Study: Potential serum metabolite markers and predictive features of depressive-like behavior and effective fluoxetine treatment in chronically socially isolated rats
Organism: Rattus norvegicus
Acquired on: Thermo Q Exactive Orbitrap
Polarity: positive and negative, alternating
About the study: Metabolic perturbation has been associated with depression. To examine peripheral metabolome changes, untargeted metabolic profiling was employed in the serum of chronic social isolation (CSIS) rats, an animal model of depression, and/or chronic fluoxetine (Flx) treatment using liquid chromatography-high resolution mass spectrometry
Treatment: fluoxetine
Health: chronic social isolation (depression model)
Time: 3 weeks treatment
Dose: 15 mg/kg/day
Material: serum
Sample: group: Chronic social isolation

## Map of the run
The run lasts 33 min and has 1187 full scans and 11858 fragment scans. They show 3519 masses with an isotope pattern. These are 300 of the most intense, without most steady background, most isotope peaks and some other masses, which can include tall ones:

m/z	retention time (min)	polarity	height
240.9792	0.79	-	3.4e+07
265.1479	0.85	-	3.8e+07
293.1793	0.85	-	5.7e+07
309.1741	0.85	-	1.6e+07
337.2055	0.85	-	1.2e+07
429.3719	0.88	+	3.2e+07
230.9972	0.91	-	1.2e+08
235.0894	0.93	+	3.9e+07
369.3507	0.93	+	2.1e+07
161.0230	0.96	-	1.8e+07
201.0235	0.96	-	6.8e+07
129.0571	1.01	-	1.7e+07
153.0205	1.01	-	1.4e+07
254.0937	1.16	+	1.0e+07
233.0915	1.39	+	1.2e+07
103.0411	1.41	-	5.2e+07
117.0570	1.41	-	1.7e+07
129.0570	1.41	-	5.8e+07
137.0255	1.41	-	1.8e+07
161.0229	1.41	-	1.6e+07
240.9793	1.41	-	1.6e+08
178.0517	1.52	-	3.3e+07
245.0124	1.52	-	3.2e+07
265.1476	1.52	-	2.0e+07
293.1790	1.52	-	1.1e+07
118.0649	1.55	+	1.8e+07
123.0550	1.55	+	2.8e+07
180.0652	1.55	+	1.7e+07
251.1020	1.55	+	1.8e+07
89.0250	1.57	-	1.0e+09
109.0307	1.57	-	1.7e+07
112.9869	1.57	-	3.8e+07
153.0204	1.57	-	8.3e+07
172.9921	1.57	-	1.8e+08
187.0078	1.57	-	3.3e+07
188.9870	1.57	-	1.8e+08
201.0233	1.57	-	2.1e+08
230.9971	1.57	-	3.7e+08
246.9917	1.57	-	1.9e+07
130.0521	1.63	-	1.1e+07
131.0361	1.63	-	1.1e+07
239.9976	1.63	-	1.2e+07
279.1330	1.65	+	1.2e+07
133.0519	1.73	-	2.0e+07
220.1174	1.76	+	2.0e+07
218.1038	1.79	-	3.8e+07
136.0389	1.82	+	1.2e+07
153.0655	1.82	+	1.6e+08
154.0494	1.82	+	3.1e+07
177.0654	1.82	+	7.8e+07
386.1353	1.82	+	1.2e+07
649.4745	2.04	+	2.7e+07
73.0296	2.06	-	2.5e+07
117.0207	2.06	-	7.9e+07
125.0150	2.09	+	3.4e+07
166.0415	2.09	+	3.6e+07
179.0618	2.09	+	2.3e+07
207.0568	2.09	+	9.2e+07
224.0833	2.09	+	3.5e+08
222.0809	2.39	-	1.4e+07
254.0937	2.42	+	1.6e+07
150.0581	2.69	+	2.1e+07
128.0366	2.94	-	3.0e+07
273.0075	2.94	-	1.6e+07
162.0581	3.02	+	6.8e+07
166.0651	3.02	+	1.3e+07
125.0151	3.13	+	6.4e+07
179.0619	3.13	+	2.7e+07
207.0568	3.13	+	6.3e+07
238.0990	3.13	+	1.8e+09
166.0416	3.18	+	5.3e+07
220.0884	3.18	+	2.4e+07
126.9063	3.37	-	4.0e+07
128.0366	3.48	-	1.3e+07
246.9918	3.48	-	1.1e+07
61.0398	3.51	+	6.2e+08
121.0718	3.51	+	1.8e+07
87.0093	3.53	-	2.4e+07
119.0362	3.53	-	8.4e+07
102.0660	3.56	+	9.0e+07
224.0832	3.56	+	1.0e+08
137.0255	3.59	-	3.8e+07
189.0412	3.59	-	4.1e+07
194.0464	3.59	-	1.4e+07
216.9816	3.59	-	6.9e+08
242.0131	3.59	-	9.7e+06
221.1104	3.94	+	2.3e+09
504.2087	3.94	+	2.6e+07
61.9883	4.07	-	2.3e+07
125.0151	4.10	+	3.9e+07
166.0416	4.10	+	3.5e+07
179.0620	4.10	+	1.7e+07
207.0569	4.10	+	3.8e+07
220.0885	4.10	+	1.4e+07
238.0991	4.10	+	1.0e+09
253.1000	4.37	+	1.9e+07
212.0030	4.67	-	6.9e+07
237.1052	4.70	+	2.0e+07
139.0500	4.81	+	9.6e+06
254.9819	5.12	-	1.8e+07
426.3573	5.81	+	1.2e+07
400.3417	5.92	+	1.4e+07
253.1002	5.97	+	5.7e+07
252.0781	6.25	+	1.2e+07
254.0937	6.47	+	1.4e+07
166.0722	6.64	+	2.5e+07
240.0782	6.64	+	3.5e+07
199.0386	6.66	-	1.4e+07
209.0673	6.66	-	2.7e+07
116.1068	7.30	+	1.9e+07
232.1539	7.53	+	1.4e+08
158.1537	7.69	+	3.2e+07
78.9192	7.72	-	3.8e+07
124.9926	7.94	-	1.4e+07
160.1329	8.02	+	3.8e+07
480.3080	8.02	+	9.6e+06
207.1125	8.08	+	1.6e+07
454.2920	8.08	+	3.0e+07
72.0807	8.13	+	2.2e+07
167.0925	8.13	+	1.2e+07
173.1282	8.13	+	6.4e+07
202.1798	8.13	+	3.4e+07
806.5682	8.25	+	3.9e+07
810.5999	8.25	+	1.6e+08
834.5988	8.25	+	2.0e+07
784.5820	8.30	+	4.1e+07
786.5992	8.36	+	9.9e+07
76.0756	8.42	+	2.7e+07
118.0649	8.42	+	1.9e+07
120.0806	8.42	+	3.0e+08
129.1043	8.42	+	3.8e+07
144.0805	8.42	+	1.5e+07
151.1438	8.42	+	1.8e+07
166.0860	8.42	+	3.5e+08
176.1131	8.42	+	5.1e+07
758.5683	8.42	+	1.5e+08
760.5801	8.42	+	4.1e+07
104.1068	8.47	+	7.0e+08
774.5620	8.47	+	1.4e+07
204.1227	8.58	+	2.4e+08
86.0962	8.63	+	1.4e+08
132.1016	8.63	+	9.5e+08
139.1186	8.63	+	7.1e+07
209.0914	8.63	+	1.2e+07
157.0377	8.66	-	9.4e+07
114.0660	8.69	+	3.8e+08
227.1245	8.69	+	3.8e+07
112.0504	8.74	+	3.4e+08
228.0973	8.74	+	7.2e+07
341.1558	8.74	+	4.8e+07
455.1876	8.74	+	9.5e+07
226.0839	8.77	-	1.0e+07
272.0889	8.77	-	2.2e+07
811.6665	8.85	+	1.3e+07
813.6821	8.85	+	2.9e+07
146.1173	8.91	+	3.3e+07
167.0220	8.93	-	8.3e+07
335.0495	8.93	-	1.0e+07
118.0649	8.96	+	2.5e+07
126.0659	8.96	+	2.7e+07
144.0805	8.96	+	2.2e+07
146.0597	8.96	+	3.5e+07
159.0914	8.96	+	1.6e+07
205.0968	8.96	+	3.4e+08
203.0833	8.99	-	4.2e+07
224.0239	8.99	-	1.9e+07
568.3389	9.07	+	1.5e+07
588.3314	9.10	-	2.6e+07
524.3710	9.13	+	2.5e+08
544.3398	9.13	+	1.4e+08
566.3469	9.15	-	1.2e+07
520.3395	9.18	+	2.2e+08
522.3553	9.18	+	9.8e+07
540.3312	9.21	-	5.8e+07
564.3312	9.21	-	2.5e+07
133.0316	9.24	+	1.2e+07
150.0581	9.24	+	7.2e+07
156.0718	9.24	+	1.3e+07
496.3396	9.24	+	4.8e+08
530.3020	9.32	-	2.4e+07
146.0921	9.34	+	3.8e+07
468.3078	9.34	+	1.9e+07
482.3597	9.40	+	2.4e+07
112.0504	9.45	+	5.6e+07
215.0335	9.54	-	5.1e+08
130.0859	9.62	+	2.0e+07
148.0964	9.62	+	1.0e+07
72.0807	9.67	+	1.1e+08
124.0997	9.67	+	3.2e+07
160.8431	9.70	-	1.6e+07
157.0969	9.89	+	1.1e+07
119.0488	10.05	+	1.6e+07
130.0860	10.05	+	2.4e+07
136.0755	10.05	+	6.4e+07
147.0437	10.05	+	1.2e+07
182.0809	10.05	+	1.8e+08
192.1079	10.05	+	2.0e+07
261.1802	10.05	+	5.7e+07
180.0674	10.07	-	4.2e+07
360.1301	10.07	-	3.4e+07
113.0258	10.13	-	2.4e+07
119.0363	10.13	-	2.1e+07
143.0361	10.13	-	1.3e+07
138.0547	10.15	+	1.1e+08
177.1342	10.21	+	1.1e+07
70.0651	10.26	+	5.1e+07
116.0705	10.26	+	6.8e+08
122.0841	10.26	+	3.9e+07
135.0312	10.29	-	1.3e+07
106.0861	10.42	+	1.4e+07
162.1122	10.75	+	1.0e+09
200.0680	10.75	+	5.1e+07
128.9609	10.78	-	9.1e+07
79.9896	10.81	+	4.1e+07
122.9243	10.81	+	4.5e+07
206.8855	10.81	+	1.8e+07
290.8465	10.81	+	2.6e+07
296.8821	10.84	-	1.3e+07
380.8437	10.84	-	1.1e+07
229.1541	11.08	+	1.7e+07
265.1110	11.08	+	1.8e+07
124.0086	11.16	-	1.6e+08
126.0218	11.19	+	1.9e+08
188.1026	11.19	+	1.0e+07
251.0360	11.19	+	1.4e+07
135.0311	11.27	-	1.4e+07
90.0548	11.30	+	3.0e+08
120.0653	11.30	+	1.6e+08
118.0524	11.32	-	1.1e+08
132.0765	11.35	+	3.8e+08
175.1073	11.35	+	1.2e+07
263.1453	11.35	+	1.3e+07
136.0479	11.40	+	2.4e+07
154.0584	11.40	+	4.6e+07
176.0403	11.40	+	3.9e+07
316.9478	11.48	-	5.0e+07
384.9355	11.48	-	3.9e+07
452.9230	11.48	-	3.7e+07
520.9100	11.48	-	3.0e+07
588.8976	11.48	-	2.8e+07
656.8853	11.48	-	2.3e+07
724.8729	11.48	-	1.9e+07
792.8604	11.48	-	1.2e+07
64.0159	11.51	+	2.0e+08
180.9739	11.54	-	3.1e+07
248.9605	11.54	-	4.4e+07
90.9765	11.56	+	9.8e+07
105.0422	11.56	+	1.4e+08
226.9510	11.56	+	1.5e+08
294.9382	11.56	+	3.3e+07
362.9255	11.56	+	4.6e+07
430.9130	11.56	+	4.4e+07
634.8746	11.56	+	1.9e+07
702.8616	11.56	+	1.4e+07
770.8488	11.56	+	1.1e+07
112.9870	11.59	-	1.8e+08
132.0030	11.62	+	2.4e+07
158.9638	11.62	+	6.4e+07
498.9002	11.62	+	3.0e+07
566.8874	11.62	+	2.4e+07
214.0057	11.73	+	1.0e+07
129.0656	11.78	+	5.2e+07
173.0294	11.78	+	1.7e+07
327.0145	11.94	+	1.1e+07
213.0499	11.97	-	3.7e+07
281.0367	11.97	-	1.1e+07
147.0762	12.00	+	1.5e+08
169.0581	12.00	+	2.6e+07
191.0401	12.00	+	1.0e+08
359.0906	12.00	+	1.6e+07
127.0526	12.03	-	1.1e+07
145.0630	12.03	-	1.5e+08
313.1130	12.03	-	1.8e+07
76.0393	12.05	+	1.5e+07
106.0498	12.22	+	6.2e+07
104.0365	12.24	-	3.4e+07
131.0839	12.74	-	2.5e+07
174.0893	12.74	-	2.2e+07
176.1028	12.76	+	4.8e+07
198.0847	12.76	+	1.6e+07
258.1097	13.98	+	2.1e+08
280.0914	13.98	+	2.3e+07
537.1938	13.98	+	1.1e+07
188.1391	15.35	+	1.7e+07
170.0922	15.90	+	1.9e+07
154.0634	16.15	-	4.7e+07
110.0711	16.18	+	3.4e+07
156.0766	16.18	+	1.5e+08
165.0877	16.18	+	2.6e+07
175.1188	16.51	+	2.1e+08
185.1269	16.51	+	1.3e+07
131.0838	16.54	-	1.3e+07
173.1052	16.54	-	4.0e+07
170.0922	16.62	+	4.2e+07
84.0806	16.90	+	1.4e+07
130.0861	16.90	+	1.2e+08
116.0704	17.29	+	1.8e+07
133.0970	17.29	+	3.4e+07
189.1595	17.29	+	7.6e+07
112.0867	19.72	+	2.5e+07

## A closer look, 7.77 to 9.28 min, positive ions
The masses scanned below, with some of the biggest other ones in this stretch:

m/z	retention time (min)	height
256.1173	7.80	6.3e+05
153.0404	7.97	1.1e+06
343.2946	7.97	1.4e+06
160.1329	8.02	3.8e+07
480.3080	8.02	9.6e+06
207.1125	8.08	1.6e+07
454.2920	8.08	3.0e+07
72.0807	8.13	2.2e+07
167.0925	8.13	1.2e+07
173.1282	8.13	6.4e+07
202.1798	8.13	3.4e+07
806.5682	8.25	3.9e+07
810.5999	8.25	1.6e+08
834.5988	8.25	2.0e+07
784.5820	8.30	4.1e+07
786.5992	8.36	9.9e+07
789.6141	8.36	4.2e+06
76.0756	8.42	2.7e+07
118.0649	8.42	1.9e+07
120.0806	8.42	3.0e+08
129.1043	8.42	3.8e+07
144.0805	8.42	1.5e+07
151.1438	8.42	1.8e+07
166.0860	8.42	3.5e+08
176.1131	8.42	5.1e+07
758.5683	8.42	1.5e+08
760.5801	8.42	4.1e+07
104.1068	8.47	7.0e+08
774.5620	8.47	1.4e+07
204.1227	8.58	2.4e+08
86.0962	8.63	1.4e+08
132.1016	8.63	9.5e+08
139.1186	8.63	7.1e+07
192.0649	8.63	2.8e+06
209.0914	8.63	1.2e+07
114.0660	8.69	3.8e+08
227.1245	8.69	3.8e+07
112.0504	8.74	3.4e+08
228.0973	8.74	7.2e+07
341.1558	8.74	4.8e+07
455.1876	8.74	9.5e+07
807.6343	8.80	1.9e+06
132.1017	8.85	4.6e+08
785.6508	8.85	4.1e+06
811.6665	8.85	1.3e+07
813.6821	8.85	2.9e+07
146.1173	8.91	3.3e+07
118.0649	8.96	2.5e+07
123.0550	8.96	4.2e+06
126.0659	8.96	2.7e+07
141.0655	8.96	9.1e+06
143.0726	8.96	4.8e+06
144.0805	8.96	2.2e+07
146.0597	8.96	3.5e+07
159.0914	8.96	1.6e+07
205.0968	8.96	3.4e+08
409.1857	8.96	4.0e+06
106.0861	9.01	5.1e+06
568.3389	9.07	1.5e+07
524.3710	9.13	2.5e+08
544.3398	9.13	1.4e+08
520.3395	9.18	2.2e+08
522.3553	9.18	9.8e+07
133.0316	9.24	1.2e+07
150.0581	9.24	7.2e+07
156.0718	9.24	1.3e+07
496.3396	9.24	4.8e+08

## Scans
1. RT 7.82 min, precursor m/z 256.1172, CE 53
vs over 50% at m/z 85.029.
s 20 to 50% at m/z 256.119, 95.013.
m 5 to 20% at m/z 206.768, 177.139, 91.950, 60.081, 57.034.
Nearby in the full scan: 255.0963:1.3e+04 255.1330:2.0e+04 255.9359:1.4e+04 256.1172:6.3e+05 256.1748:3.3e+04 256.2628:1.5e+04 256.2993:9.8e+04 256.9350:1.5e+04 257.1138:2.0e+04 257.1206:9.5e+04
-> Tentatively 2-furoylcarnitine, C[N+](C)(C)CC(CC(=O)[O-])OC(=O)c1ccco1 (C12H17NO5, [M+H]+). (p = 0.58).
Ranked candidates for C12H17NO5 [M+H]+: 2-furoylcarnitine, C[N+](C)(C)CC(CC(=O)[O-])OC(=O)c1ccco1, p=58% | none of these, p=42%
Annotated peaks: 57.034: C3H5O+ | 60.081: C3H10N+ | 85.029: C4H5O2+ | 95.013: C5H3O2+ | 256.119: precursor

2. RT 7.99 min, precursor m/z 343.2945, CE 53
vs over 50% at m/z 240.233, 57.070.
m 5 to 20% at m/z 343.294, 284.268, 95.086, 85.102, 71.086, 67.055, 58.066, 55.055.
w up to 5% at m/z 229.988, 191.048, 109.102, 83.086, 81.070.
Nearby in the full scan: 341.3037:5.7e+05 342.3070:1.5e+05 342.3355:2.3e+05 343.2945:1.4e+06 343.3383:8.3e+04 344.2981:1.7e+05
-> C19H39N2O3, seen as [M]+. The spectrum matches Lauramidopropyl betaine, C[N+](C)(CCCNC(=O)CCCCCCCCCCC)CC(=O)O (MSI level 2). Branching and double-bond position are not determined by this spectrum. Belongs to Organic acids and derivatives / Carboxylic acids and derivatives.
Annotated peaks: 57.070: C4H9+ | 67.055: C5H7+ | 71.086: C5H11+ | 85.102: C6H13+ | 95.086: C7H11+ | 109.102: C8H13+ | 240.233: C15H30NO+ | 343.294: precursor

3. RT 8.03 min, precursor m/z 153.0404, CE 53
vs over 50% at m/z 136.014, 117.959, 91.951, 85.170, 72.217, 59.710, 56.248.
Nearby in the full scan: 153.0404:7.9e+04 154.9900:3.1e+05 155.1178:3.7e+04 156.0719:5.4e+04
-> C5H5N4O2+; most likely C5H4N4O2 as [M+H]+. No structure assigned. Some main peaks are unassigned, so the spectrum may be mixed.

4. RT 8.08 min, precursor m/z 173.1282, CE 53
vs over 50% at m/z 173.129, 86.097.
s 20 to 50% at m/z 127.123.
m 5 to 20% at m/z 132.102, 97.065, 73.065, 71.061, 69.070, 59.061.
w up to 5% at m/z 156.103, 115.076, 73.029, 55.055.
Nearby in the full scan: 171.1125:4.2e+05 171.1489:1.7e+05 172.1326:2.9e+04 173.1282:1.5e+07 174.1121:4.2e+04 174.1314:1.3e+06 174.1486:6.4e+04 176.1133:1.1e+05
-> C8H17N2O2+; most likely C8H16N2O2 as [M+H]+. No structure assigned. (p = 0.99). Class: Carboxylic acids and derivatives.
Ranked candidates for C8H16N2O2 [M+H]+: CC(N)=NC(CC(C)C)C(=O)O (in silico), p=13% | none of these, p=87%
Annotated peaks: 59.061: C2H7N2+ | 69.070: C5H9+ | 71.061: C3H7N2+ | 73.065: C4H9O+ | 86.097: C5H12N+ | 97.065: C6H9O+ | 127.123: C7H15N2+ | 132.102: C6H14NO2+ | 173.129: precursor

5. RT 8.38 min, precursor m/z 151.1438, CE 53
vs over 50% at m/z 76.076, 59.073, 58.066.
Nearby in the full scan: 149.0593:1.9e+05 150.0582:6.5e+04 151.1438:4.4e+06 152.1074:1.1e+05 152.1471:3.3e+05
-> The ion is C6H19N2O2+. (p = 1.00). Class: Organonitrogen compounds.
Annotated peaks: 58.066: C3H8N+ | 76.076: C3H10NO+

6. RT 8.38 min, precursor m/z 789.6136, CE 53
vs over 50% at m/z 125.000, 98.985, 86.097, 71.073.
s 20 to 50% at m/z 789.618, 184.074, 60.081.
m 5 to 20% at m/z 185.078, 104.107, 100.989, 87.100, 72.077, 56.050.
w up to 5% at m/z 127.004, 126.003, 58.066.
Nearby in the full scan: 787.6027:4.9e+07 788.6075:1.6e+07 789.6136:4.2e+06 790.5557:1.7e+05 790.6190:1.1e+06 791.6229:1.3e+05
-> Best ion formula, uncertain: C43H86N2O8P+. Another ion of the same compound would help confirm this. (p = 0.83).
Annotated peaks: 56.050: C3H6N+ | 58.066: C3H8N+ | 60.081: C3H10N+ | 86.097: C5H12N+ | 98.985: H4O4P+ | 104.107: C5H14NO+ | 125.000: C2H6O4P+ | 184.074: C5H15NO4P+ | 789.618: precursor

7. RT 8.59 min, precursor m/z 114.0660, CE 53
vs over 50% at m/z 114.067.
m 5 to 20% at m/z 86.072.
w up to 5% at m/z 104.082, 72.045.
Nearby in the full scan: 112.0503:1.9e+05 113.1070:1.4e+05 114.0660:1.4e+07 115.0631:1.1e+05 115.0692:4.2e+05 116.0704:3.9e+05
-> The ion is C4H8N3O+. Possibly formed in the source. (p = 1.00).
Annotated peaks: 72.045: C3H6NO+ | 86.072: C3H8N3+ | 114.067: precursor

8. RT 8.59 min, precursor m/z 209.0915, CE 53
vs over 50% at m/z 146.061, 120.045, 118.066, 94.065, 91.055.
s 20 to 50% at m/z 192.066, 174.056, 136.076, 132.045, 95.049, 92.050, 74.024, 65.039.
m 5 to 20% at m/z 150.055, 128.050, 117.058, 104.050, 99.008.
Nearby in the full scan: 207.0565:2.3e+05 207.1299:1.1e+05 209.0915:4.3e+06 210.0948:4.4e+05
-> [M+H]+, C10H12N2O3, C(C(=O)c1ccccc1N)C(N)C(=O)O, Kynurenine [level 2]. Class: Organic oxygen compounds / Organooxygen compounds.
Annotated peaks: 65.039: C5H5+ | 74.024: C2H4NO2+ | 91.055: C7H7+ | 92.050: C6H6N+ (piece *c1ccccc1N) | 94.065: C6H8N+ (piece *c1ccccc1N) | 95.049: C6H7O+ | 99.008: C4H3O3+ | 104.050: C7H6N+ | 117.058: C8H7N+• | 118.066: C8H8N+ | 120.045: C7H6NO+ (piece *C(=O)c1ccccc1N) | 128.050: C9H6N+ | 132.045: C8H6NO+ | 136.076: C8H10NO+ (piece *CC(=O)c1ccccc1N) | 146.061: C9H8NO+ | 150.055: C8H8NO2+ | 174.056: C10H8NO2+ | 192.066: C10H10NO3+

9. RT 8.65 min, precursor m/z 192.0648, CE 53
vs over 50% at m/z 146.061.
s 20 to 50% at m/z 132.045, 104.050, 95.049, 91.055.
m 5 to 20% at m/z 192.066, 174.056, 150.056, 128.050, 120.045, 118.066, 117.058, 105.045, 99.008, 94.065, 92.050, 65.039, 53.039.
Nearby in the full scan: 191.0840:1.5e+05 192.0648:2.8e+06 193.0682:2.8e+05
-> Appears at about the same time as scan 8, and the two masses fit one molecule, C10H12N2O3, as [M+H]+ there and [M+H-NH3]+ here. So this ion is probably C10H10NO3+.
Annotated peaks: 53.039: C4H5+ | 65.039: C5H5+ | 91.055: C7H7+ | 92.050: C6H6N+ | 94.065: C6H8N+ | 95.049: C6H7O+ | 99.008: C4H3O3+ | 104.050: C7H6N+ | 118.066: C8H8N+ | 120.045: C7H6NO+ | 128.050: C9H6N+ | 132.045: C8H6NO+ | 146.061: C9H8NO+ | 150.056: C8H8NO2+ | 174.056: C10H8NO2+ | 192.066: precursor

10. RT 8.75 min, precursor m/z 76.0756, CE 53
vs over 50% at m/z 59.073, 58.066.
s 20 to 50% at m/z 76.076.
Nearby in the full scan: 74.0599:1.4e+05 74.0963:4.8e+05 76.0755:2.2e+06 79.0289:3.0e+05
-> This mass peaks at the same time as that of scan 5, which has this ion among its fragments, so it may be a piece formed before the scan. Going by this scan only: Likely Trimethylamine N-oxide, C[N+](C)(C)[O-] (C3H9NO, [M+H]+). (p = 0.90). Class: Organonitrogen compounds.
Ranked candidates for C3H9NO [M+H]+: Trimethylamine N-oxide, C[N+](C)(C)[O-], p=90% | none of these, p=10%
Annotated peaks: 58.066: C3H8N+ | 76.076: precursor

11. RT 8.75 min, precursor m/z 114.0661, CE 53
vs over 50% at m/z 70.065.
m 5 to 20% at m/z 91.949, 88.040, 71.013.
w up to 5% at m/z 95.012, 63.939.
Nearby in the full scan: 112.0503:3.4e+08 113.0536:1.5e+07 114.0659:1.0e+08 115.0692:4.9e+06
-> C4H8N3O+; most likely C4H7N3O as [M+H]+. No structure assigned.

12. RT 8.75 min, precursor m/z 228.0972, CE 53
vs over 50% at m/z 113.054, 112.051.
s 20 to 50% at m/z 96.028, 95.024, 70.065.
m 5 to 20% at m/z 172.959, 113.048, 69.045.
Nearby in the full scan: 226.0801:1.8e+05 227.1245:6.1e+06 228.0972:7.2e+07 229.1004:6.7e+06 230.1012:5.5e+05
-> Tentatively Deoxycytidine, N=c1ccn(C2CC(O)C(CO)O2)c(O)n1 (C9H13N3O4, [M+H]+). (p = 0.58).
Ranked candidates for C9H13N3O4 [M+H]+: Deoxycytidine, N=c1ccn(C2CC(O)C(CO)O2)c(O)n1, p=58% | Pentopyranine-C, N=c1ccn(C2OCC(O)CC2O)c(O)n1, p=4% | CC1OC(n2ccc(N)nc2=O)C(O)C1O, p=4% | none of these, p=34%
Annotated peaks: 69.045: C3H5N2+ | 70.065: C4H8N+ | 95.024: C4H3N2O+ | 112.051: C4H6N3O+

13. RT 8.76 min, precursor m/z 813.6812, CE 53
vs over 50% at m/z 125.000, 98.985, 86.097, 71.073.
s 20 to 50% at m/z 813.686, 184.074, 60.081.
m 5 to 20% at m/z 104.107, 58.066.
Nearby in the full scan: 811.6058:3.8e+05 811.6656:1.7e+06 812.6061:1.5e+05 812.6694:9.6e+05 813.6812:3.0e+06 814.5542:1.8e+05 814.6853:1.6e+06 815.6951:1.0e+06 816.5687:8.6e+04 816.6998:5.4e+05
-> Lipid SM 42:2;O2 (C47H93N2O6P, [M+H]+); chains and positions are not fixed. A better scan would help confirm this. (p = 0.90).
Annotated peaks: 58.066: C3H8N+ | 60.081: C3H10N+ | 86.097: C5H12N+ | 98.985: H4O4P+ | 104.107: C5H14NO+ | 125.000: C2H6O4P+ | 184.074: C5H15NO4P+ | 813.686: precursor

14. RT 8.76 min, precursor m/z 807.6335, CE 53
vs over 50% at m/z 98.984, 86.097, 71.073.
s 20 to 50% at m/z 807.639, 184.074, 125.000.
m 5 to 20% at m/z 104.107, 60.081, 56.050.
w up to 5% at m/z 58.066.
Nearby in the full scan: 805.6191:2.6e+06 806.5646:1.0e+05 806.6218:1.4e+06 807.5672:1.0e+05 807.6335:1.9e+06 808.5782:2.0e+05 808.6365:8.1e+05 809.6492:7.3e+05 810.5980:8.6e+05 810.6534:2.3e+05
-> Best ion formula, uncertain: C45H89N2NaO6P+. Another ion of the same compound would help confirm this. (p = 0.88).
Annotated peaks: 56.050: C3H6N+ | 58.066: C3H8N+ | 60.081: C3H10N+ | 86.097: C5H12N+ | 104.107: C5H14NO+ | 807.639: precursor

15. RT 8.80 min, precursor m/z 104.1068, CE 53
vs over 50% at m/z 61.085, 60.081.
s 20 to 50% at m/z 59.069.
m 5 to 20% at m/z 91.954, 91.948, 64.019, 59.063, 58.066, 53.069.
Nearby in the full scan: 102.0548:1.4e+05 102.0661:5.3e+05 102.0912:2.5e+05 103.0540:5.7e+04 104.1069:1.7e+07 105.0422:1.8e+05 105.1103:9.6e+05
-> Likely Choline, C[N+](C)(C)CCO (C5H14NO, [M]+). Some main peaks are unassigned, so the spectrum may be mixed.

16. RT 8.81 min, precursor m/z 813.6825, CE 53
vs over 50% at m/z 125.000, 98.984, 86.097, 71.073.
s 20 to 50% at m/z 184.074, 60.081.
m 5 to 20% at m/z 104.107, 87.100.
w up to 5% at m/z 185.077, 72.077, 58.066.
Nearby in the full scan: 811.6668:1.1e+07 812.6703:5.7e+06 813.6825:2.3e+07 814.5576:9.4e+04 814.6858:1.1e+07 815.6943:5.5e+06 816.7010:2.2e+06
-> Lipid SM 42:2;O2 (C47H93N2O6P, [M+H]+); chains and positions are not fixed. A better scan would help confirm this. (p = 0.93).
Annotated peaks: 58.066: C3H8N+ | 60.081: C3H10N+ | 86.097: C5H12N+ | 98.984: H4O4P+ | 104.107: C5H14NO+ | 125.000: C2H6O4P+ | 184.074: C5H15NO4P+

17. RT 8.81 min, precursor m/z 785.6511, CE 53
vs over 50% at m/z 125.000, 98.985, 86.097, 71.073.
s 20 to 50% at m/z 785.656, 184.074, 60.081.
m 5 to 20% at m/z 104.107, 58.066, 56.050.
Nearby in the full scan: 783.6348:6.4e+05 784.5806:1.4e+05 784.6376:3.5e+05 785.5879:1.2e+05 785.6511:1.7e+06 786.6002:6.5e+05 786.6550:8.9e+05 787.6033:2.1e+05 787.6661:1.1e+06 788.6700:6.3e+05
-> Likely the lipid SM 40:2;O2 (C45H90N2O6P, [M]+). (p = 0.88).
Annotated peaks: 56.050: C3H6N+ | 58.066: C3H8N+ | 60.081: C3H10N+ | 86.097: C5H12N+ | 98.985: H4O4P+ | 104.107: C5H14NO+ | 125.000: C2H6O4P+ | 184.074: C5H15NO4P+ | 785.656: precursor

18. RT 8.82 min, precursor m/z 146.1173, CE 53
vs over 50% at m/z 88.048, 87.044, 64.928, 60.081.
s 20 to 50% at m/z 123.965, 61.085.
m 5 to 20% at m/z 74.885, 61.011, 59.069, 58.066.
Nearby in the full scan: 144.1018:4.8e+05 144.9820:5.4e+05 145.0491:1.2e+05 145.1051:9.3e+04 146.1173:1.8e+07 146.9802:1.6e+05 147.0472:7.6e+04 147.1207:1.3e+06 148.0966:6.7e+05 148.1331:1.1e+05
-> The ion is C7H16NO2+. Some main peaks are unassigned, so the spectrum may be mixed.

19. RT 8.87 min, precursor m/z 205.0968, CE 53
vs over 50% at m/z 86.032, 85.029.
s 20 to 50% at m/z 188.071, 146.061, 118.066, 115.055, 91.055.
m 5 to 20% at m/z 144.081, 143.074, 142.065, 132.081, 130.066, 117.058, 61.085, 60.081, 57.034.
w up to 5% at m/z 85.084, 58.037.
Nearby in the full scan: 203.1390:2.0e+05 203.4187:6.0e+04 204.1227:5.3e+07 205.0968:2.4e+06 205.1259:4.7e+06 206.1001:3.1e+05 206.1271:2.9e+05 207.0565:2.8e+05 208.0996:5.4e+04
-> Likely Tryptophan, NC(Cc1c[nH]c2ccccc12)C(=O)O (C11H12N2O2, [M+H]+). (p = 0.84) The spectrum may be mixed.
Ranked candidates for C11H12N2O2 [M+H]+: Tryptophan, NC(Cc1c[nH]c2ccccc12)C(=O)O, p=84% | none of these, p=16%
Annotated peaks: 57.034: C3H5O+ | 85.029: C4H5O2+ | 91.055: C7H7+ | 115.055: C9H7+ | 117.058: C8H7N+• | 118.066: C8H8N+ (piece *c1c[nH]c2ccccc12) | 130.066: C9H8N+ indolylmethyl (quinolinium) | 132.081: C9H10N+ (piece *Cc1c[nH]c2ccccc12) | 142.065: C10H8N+ | 143.074: C10H9N+• | 144.081: C10H10N+ | 146.061: C9H8NO+ | 188.071: C11H10NO2+

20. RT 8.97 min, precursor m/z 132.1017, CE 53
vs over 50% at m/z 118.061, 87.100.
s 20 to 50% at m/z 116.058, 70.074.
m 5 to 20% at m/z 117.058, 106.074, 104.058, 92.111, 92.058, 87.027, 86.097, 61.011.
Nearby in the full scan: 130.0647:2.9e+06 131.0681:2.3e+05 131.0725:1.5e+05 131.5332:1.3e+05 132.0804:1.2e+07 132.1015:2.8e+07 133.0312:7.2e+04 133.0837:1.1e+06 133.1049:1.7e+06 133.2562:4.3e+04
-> C6H14NO2+; most likely C6H13NO2 as [M+H]+. No structure assigned. Some main peaks are unassigned, so the spectrum may be mixed.

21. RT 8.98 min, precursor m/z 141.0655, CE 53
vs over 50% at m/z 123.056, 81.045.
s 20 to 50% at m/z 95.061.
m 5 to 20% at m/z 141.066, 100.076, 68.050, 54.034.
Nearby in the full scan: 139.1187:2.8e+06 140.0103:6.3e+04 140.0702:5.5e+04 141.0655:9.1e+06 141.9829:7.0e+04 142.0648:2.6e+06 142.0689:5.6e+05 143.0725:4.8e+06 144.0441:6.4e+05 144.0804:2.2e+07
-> Tentatively imidazole propionate, O=C(O)CCc1c[nH]cn1 (C6H8N2O2, [M+H]+). (p = 0.52). Class: Azoles.
Ranked candidates for C6H8N2O2 [M+H]+: imidazole propionate, O=C(O)CCc1c[nH]cn1, p=52% | 2-(1,2-dihydropyrazin-2-yl)acetic acid, O=C(O)CC1C=NC=CN1, p=5% | none of these, p=43%
Annotated peaks: 54.034: C3H4N+ | 68.050: C4H6N+ | 81.045: C4H5N2+ | 95.061: C5H7N2+ | 123.056: C6H7N2O+ | 141.066: precursor

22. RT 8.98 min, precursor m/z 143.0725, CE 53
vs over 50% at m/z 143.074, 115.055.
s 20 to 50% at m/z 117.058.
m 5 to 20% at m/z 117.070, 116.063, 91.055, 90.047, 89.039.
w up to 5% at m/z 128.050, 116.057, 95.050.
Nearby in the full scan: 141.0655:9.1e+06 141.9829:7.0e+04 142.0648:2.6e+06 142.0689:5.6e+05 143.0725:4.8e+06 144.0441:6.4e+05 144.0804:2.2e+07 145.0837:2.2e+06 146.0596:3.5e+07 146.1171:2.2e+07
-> Precursor ion composition C5H8FN4+; no structure assigned.
Annotated peaks: 116.063: C4H7FN3+ | 143.074: precursor

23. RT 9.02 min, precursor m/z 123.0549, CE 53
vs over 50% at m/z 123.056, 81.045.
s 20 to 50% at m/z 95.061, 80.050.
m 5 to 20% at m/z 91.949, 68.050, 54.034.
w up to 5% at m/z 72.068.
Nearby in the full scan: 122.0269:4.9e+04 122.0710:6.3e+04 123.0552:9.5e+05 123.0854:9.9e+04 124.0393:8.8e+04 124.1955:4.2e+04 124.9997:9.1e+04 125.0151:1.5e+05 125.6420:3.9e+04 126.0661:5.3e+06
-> Comes out with scan 21, and the two masses fit one molecule, C6H8N2O2, as [M+H]+ there and [M+H-H2O]+ here. So this ion is probably C6H7N2O+.
Annotated peaks: 54.034: C3H4N+ | 68.050: C4H6N+ | 80.050: C5H6N+ | 81.045: C4H5N2+ | 95.061: C5H7N2+ | 123.056: precursor

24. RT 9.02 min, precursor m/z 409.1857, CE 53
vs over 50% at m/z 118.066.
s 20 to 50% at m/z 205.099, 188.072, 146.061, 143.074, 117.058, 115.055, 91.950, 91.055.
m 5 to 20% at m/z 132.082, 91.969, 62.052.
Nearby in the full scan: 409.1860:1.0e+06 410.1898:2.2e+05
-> Comes out with scan 19, and together they fit one molecule, C11H12N2O2, as [M+H]+ there and [2M+H]+ here. The ion is then C22H25N4O4+.
Annotated peaks: 91.055: C7H7+ | 115.055: C9H7+ | 117.058: C8H7N+• | 118.066: C8H8N+ | 143.074: C10H9N+• | 146.061: C9H8NO+ | 188.072: C11H10NO2+

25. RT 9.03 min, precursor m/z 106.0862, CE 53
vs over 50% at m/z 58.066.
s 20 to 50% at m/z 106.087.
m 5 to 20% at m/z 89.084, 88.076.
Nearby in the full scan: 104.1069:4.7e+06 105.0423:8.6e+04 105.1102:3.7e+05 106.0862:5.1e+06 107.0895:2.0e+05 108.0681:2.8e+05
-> C4H12NO2+; most likely C4H11NO2 as [M+H]+. No structure assigned. (p = 0.92).
Ranked candidates for C4H11NO2 [M+H]+: 2-hydroxy-N,N-dimethylethanamine oxide, C[N+](C)([O-])CCO, p=49% | none of these, p=51%
Annotated peaks: 58.066: C3H8N+ | 88.076: C4H10NO+ | 106.087: precursor

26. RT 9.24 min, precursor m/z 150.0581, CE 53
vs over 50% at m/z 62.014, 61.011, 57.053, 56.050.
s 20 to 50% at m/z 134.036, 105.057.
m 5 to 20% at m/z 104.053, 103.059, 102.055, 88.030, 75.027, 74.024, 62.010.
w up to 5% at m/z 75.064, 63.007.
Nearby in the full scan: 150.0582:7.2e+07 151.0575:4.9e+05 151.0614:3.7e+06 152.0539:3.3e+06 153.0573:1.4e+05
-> Likely Methionine, CSCCC(N)C(=O)O (C5H11NO2S, [M+H]+). (p = 0.85). Class: Carboxylic acids and derivatives.
Ranked candidates for C5H11NO2S [M+H]+: Methionine, CSCCC(N)C(=O)O, p=85% | none of these, p=15%
Annotated peaks: 56.050: C3H6N+ | 61.011: C2H5S+ | 74.024: C2H4NO2+ | 75.027: C3H7S+ | 102.055: C4H8NO2+ | 104.053: C4H10NS+

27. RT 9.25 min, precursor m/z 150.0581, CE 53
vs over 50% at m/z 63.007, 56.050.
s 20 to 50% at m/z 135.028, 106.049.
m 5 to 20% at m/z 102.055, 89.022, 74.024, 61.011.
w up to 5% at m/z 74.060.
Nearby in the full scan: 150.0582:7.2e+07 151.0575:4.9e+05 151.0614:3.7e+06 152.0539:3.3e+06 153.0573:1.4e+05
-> The ion is C5H12NO2S+. Some main peaks are unassigned, so the spectrum may be mixed.

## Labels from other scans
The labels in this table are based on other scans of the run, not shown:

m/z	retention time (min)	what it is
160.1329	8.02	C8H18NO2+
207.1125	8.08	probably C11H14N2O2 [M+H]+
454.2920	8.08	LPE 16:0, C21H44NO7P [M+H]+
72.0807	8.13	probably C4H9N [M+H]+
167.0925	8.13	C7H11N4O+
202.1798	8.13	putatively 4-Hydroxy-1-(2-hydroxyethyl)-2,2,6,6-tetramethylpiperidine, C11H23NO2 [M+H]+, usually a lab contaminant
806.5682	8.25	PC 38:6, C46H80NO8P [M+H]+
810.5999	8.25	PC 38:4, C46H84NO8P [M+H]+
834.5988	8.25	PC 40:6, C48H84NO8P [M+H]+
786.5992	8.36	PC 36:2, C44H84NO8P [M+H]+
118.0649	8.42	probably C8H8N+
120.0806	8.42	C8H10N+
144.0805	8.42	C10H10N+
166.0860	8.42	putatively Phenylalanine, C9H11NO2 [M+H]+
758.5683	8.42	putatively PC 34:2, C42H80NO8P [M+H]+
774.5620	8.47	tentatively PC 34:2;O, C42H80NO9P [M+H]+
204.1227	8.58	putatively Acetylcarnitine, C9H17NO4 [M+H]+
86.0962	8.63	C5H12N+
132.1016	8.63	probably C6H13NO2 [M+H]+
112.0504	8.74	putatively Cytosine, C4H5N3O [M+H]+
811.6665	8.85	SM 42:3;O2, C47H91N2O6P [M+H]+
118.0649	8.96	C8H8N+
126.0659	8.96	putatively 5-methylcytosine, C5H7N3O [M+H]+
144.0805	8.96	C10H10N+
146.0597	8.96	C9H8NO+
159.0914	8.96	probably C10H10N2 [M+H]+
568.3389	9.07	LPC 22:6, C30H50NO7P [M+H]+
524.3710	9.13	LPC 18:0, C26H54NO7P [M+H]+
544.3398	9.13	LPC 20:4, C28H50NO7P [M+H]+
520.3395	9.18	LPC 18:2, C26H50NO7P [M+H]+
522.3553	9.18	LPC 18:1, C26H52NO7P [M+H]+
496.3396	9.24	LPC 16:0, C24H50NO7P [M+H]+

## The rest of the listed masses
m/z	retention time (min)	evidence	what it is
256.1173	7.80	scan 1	tentatively 2-furoylcarnitine, C12H17NO5 [M+H]+
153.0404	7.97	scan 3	probably C5H4N4O2 [M+H]+ (the spectrum may be mixed)
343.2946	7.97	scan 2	putatively Lauramidopropyl betaine or an isomer, C19H39N2O3 [M]+, usually a lab contaminant
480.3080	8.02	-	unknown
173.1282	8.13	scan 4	probably C8H16N2O2 [M+H]+
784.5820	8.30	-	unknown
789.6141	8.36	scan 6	tentatively C43H86N2O8P+
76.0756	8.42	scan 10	likely Trimethylamine N-oxide, C3H9NO [M+H]+
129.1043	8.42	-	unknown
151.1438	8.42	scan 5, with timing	probably [2M+H]+ of the molecule that gives 76.0756 (likely Trimethylamine N-oxide)
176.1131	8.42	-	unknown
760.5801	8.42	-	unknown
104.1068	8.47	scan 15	likely Choline, C5H14NO [M]+ (the spectrum may be mixed)
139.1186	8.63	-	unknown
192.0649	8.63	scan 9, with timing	probably [M+H-NH3]+ of the molecule that gives 209.0914 (putatively Kynurenine)
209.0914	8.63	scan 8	putatively Kynurenine, C10H12N2O3 [M+H]+
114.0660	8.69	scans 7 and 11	probably C4H7N3O [M+H]+
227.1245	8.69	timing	probably [2M+H]+ of the molecule that gives 114.0660 (C4H7N3O)
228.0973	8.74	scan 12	tentatively Deoxycytidine, C9H13N3O4 [M+H]+
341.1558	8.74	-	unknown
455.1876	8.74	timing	probably [2M+H]+ of the molecule that gives 228.0973 (tentatively Deoxycytidine)
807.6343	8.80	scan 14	tentatively C45H89N2NaO6P+
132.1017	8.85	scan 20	probably C6H13NO2 [M+H]+ (the spectrum may be mixed)
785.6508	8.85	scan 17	likely SM 40:2;O2, C45H90N2O6P [M]+
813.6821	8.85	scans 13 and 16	likely SM 42:2;O2, C47H93N2O6P [M+H]+
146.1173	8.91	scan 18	probably C7H16NO2+ (the spectrum may be mixed)
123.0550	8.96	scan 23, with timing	probably [M+H-H2O]+ of the molecule that gives 141.0655 (tentatively imidazole propionate)
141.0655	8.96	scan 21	tentatively imidazole propionate, C6H8N2O2 [M+H]+
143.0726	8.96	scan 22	C5H8FN4+
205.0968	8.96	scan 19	likely Tryptophan, C11H12N2O2 [M+H]+ (the spectrum may be mixed)
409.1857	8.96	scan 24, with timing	probably [2M+H]+ of the molecule that gives 205.0968 (likely Tryptophan)
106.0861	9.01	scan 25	probably C4H11NO2 [M+H]+
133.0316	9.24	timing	probably [M+H-NH3]+ of the molecule that gives 150.0581 (likely Methionine)
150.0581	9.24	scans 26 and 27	likely Methionine, C5H11NO2S [M+H]+
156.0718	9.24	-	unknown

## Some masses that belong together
- At 8.42 min, 2 masses probably come from one molecule, likely Trimethylamine N-oxide (C3H9NO): 76.0756 [M+H]+ and 151.1438 [2M+H]+.
- At 8.63 min, 2 masses probably come from one molecule, putatively Kynurenine (C10H12N2O3): 209.0914 [M+H]+ and 192.0649 [M+H-NH3]+.
- At 8.69 min, 2 masses probably come from one molecule, C4H7N3O: 114.0660 [M+H]+ and 227.1245 [2M+H]+.
- At 8.74 min, 2 masses probably come from one molecule, tentatively Deoxycytidine (C9H13N3O4): 228.0973 [M+H]+ and 455.1876 [2M+H]+.
- At 8.96 min, 2 masses probably come from one molecule, likely Tryptophan (C11H12N2O2): 205.0968 [M+H]+ and 409.1857 [2M+H]+.
- At 8.96 min, 2 masses probably come from one molecule, tentatively imidazole propionate (C6H8N2O2): 141.0655 [M+H]+ and 123.0550 [M+H-H2O]+.
- At 9.24 min, 2 masses probably come from one molecule, likely Methionine (C5H11NO2S): 150.0581 [M+H]+ and 133.0316 [M+H-NH3]+.